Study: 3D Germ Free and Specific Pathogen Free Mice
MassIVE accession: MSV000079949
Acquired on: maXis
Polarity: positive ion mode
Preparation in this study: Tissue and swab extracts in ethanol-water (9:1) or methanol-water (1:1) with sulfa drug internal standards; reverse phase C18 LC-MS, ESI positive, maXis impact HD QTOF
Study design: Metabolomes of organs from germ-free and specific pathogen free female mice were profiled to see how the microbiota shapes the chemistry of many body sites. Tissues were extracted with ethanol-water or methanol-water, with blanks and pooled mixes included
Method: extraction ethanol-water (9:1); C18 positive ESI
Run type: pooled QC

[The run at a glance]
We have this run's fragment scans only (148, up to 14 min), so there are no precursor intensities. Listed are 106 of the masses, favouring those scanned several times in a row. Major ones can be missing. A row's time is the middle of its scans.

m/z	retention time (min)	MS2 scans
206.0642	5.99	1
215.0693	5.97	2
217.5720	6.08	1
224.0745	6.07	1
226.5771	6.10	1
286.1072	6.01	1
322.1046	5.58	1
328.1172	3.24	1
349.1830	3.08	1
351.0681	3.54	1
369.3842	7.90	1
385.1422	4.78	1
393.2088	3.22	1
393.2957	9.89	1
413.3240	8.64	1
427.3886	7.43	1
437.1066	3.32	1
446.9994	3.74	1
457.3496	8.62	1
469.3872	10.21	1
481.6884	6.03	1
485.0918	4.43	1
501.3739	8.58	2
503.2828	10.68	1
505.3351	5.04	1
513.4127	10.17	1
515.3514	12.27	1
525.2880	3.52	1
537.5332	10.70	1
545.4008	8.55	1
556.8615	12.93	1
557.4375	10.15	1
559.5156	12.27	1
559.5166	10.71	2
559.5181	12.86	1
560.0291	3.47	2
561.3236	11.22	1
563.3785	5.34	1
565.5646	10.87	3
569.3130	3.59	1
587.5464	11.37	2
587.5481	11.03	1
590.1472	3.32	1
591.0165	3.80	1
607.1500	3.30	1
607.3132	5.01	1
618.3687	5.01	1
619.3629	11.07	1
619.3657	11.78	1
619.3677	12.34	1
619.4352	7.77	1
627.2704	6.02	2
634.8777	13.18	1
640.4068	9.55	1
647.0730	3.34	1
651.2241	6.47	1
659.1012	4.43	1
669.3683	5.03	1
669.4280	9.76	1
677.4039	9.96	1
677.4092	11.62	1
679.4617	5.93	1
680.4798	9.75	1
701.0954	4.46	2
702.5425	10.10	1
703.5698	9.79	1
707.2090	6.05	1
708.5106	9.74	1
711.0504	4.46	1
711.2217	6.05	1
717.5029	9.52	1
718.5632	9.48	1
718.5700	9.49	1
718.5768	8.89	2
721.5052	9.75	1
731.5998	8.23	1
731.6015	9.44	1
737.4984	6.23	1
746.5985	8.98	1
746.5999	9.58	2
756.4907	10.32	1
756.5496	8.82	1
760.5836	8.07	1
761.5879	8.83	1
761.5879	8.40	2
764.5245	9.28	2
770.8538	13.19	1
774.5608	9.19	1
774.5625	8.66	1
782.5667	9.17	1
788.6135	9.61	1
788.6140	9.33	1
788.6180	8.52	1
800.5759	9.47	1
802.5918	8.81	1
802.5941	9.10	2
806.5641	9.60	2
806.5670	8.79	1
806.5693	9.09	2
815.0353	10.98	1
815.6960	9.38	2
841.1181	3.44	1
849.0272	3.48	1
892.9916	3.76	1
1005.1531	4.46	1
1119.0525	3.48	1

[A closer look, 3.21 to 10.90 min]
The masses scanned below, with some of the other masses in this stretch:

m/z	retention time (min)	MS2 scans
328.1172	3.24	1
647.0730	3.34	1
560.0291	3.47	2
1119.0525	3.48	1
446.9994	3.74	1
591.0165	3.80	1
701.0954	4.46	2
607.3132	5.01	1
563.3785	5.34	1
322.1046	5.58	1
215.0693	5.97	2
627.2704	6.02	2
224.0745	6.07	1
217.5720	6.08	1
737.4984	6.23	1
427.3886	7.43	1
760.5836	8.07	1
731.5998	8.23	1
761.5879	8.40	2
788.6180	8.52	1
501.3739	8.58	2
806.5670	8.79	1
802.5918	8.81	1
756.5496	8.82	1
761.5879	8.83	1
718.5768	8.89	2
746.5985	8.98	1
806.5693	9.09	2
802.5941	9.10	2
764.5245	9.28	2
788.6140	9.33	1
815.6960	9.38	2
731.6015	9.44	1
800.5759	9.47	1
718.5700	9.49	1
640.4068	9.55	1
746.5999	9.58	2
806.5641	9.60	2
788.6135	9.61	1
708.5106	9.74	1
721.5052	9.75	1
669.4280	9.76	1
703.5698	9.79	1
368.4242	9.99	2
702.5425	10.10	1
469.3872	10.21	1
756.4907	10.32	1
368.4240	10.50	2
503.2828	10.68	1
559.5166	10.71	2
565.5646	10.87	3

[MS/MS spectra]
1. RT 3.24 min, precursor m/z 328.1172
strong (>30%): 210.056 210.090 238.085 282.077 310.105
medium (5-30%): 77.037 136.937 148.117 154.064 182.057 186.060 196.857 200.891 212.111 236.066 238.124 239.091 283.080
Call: Ion C18H18NO5+, likely [M+H]+ of C18H17NO5; structure open. Estimated probability 0.87.
Peak assignments: 282.077: C16H12NO4+ loss of C2H6O | 239.091: C12H15O5+ loss of C6H3N | 238.124: C16H16NO+ loss of C2H2O4 | 238.085: C15H12NO2+ loss of C3H6O3 | 210.090: C14H12NO+ | 210.056: C13H8NO2+ | 182.057: C9H10O4+• | 154.064: C11H8N+

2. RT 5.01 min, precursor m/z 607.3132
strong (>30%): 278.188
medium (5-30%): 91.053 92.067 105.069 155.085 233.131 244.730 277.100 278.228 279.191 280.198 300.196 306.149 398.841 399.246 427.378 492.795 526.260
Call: No confident match or formula.

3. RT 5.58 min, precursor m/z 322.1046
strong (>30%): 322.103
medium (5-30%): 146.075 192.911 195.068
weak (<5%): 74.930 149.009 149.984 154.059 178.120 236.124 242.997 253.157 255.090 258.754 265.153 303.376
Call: Composition C17H17NNaO4+; not identified further. Another ion of the same compound would help confirm this.

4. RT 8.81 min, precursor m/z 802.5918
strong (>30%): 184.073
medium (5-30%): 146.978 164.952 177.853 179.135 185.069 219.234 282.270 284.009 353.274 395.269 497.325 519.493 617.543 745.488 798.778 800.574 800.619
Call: A weak lead: PC 36:2;O, C44H84NO9P, [M+H]+. Estimated probability 0.59.
Peak assignments: 497.325: C24H50O8P+ | 395.269: C23H40O3P+ | 184.073: C5H15NO4P+

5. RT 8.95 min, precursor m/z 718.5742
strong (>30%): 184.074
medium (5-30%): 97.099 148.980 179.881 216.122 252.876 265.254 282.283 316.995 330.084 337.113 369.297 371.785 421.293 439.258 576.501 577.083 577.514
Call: [M+H]+ of PC O-32:1, C40H80NO7P (rule-based lipid annotation).
Peak assignments: 265.254: C18H33O+ | 216.122: C10H18NO4+ | 184.074: C5H15NO4P+

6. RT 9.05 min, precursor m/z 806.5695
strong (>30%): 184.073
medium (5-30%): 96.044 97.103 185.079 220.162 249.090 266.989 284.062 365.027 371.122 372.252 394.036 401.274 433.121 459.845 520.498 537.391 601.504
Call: phosphatidylcholine; PC 38:6; C46H80NO8P; [M+H]+.
Peak assignments: 184.073: C5H15NO4P+ | 96.044: C5H6NO+

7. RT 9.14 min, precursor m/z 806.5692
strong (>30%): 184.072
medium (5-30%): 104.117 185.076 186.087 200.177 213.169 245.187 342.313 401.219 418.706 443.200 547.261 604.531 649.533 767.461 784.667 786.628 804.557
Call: Level 3: PC 38:6 | C46H80NO8P | [M+H]+. Sum composition; the individual chains are not resolved.
Peak assignments: 649.533: C40H74O4P+ | 604.531: C38H70NO4+ | 184.072: C5H15NO4P+

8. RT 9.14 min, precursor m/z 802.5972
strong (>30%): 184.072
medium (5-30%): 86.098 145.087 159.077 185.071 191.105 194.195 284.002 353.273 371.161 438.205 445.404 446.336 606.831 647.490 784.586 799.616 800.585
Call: Ion C44H85NO9P+, likely [M+H]+ of C44H84NO9P; structure open. Estimated probability 0.78.
Peak assignments: 784.586: C44H83NO8P+ loss of H2O | 445.404: C30H53O2+ | 371.161: C18H28O6P+ | 184.072: C5H15NO4P+

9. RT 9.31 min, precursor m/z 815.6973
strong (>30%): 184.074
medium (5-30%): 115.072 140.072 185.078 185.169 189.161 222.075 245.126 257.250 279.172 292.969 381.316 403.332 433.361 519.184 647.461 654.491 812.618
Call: Fragments are those of a sphingomyelin. Mass fits SM 42:1;O2, C47H95N2O6P, as [M+H]+. Only the total of carbons and double bonds is known.
Peak assignments: 381.316: C27H41O+ | 245.126: C7H22N2O5P+ | 189.161: C9H21N2O2+ | 184.074: C5H15NO4P+

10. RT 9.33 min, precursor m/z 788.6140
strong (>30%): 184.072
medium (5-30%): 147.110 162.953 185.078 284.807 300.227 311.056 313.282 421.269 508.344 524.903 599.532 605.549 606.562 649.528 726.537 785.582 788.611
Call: [M+H]+ of PC 36:1, C44H86NO8P (rule-based lipid annotation). Only the total of carbons and double bonds is known.
Peak assignments: 788.611: precursor | 606.562: C42H72NO+ | 605.549: C39H73O4+

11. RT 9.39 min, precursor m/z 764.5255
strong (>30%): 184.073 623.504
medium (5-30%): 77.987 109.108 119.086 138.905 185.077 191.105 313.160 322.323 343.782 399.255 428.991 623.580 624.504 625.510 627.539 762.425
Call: Composition C43H75NO8P+; not identified further. A better scan would help confirm this. Estimated probability 0.91.
Peak assignments: 623.504: C41H67O4+ | 399.255: C25H35O4+ | 313.160: C23H21O+ | 184.073: C5H15NO4P+ | 119.086: C9H11+

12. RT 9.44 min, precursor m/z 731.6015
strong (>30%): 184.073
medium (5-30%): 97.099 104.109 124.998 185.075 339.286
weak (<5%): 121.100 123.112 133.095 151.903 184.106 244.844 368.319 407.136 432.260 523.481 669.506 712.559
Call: [M+H]+ of SM 36:1;O2, C41H83N2O6P (rule-based lipid annotation).
Peak assignments: 184.073: C5H15NO4P+ | 124.998: C4HN2O3+

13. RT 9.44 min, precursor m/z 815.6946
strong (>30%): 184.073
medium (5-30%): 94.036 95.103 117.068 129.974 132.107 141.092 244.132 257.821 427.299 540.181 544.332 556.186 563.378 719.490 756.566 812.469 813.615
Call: sphingomyelin; SM 42:1;O2; C47H95N2O6P; [M+H]+. Sum composition; the individual chains are not resolved.
Peak assignments: 184.073: C5H15NO4P+ | 141.092: C8H13O2+

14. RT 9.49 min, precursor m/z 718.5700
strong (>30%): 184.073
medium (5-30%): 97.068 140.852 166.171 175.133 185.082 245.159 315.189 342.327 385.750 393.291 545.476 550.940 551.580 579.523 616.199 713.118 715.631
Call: [M+H]+ of PC O-32:1, C40H80NO7P (rule-based lipid annotation). Sum composition; the individual chains are not resolved.
Peak assignments: 184.073: C5H15NO4P+ | 175.133: C9H19O3+

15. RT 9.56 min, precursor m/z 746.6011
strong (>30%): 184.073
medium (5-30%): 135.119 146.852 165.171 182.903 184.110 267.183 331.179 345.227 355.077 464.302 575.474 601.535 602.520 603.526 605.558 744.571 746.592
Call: [M+H]+ of PC O-34:1, C42H84NO7P (rule-based lipid annotation). Only the total of carbons and double bonds is known.
Peak assignments: 267.183: C15H25NO3+• | 184.110: C6H19NO3P+ | 184.073: C5H15NO4P+

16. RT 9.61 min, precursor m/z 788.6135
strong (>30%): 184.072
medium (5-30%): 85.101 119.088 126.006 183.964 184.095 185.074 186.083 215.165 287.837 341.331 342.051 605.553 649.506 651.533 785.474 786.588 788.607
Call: PC 36:1, C44H86NO8P, [M+H]+; phosphatidylcholine by its class-specific fragments.
Peak assignments: 788.607: precursor | 215.165: C12H23O3+ | 184.072: C5H15NO4P+ | 183.964: C2H3NO7P+ | 85.101: C6H13+

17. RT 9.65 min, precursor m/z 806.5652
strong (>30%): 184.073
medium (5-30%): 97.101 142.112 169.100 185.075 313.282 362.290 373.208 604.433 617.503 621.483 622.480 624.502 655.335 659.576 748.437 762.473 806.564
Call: A weak lead: PC 38:6, C46H80NO8P, [M+H]+. Estimated probability 0.57.
Peak assignments: 806.564: precursor | 621.483: C34H70O7P+ | 617.503: C39H70O3P+ | 604.433: C32H63NO7P+ | 362.290: C19H40NO5+ | 184.073: C5H15NO4P+ | 169.100: C13H13+ | 97.101: C7H13+

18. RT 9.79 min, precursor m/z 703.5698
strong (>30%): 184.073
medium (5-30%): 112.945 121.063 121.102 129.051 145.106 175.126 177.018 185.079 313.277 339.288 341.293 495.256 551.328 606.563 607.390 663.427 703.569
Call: sphingomyelin; SM 34:1;O2; C39H79N2O6P; [M+H]+. Sum composition; the individual chains are not resolved.
Peak assignments: 703.569: precursor | 341.293: C23H37N2+ | 339.288: C21H39O3+ | 184.073: C5H15NO4P+ | 121.102: C9H13+

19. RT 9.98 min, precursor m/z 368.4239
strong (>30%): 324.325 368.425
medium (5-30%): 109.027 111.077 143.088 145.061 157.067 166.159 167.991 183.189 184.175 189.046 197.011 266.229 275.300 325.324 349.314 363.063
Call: Tentative composition C25H54N+. A better scan would help confirm this.

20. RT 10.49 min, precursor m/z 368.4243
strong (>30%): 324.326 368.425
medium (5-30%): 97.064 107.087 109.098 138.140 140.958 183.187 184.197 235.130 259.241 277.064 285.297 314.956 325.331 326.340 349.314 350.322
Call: Tentative composition C25H54N+. A better scan would help confirm this.

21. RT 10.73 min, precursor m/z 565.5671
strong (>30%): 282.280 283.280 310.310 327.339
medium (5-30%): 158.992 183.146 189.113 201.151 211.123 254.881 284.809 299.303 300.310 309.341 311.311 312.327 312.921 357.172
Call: Tentative composition C36H73N2O2+. Much of the strong signal is not assigned to this ion.

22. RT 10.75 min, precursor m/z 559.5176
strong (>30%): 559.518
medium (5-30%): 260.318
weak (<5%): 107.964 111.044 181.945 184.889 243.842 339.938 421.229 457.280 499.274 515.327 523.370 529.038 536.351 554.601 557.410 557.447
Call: Tentative composition C34H68N2NaO2+. Another ion of the same compound would help confirm this.

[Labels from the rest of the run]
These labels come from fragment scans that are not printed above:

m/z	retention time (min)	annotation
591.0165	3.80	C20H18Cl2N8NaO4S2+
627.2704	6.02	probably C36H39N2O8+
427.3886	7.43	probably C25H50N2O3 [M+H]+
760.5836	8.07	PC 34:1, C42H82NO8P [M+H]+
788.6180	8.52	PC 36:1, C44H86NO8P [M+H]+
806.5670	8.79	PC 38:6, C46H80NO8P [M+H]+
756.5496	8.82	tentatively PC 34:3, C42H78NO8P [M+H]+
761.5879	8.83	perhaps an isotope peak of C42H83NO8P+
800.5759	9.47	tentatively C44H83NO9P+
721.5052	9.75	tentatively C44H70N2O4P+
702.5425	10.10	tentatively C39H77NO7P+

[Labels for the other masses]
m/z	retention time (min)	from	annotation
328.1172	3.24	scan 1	probably C18H17NO5 [M+H]+
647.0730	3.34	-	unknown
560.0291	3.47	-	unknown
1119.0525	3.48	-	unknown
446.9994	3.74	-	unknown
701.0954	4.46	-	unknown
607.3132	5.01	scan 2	unknown
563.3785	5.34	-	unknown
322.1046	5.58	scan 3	probably C17H17NNaO4+
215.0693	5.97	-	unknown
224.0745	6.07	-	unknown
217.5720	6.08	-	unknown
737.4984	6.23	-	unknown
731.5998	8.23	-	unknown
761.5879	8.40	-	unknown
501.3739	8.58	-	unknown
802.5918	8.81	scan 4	tentatively PC 36:2;O, C44H84NO9P [M+H]+
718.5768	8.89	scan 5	PC O-32:1, C40H80NO7P [M+H]+
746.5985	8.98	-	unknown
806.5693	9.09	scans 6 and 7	PC 38:6, C46H80NO8P [M+H]+
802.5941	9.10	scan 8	probably C44H84NO9P [M+H]+
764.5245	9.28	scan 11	probably C43H75NO8P+
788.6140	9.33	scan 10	PC 36:1, C44H86NO8P [M+H]+
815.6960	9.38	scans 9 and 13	SM 42:1;O2, C47H95N2O6P [M+H]+
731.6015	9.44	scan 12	SM 36:1;O2, C41H83N2O6P [M+H]+
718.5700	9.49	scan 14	PC O-32:1, C40H80NO7P [M+H]+
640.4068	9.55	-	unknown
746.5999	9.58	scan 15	PC O-34:1, C42H84NO7P [M+H]+
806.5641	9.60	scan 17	tentatively PC 38:6, C46H80NO8P [M+H]+
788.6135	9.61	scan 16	PC 36:1, C44H86NO8P [M+H]+
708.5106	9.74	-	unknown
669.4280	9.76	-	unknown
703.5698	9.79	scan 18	SM 34:1;O2, C39H79N2O6P [M+H]+
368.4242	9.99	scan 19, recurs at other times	tentatively C25H54N+ (perhaps background, or a peak's tail)
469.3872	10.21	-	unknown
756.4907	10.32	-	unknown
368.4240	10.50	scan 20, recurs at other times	tentatively C25H54N+ (perhaps background, or a peak's tail)
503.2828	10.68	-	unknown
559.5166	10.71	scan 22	tentatively C34H68N2NaO2+
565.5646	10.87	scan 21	tentatively C36H73N2O2+ (the spectrum may be mixed)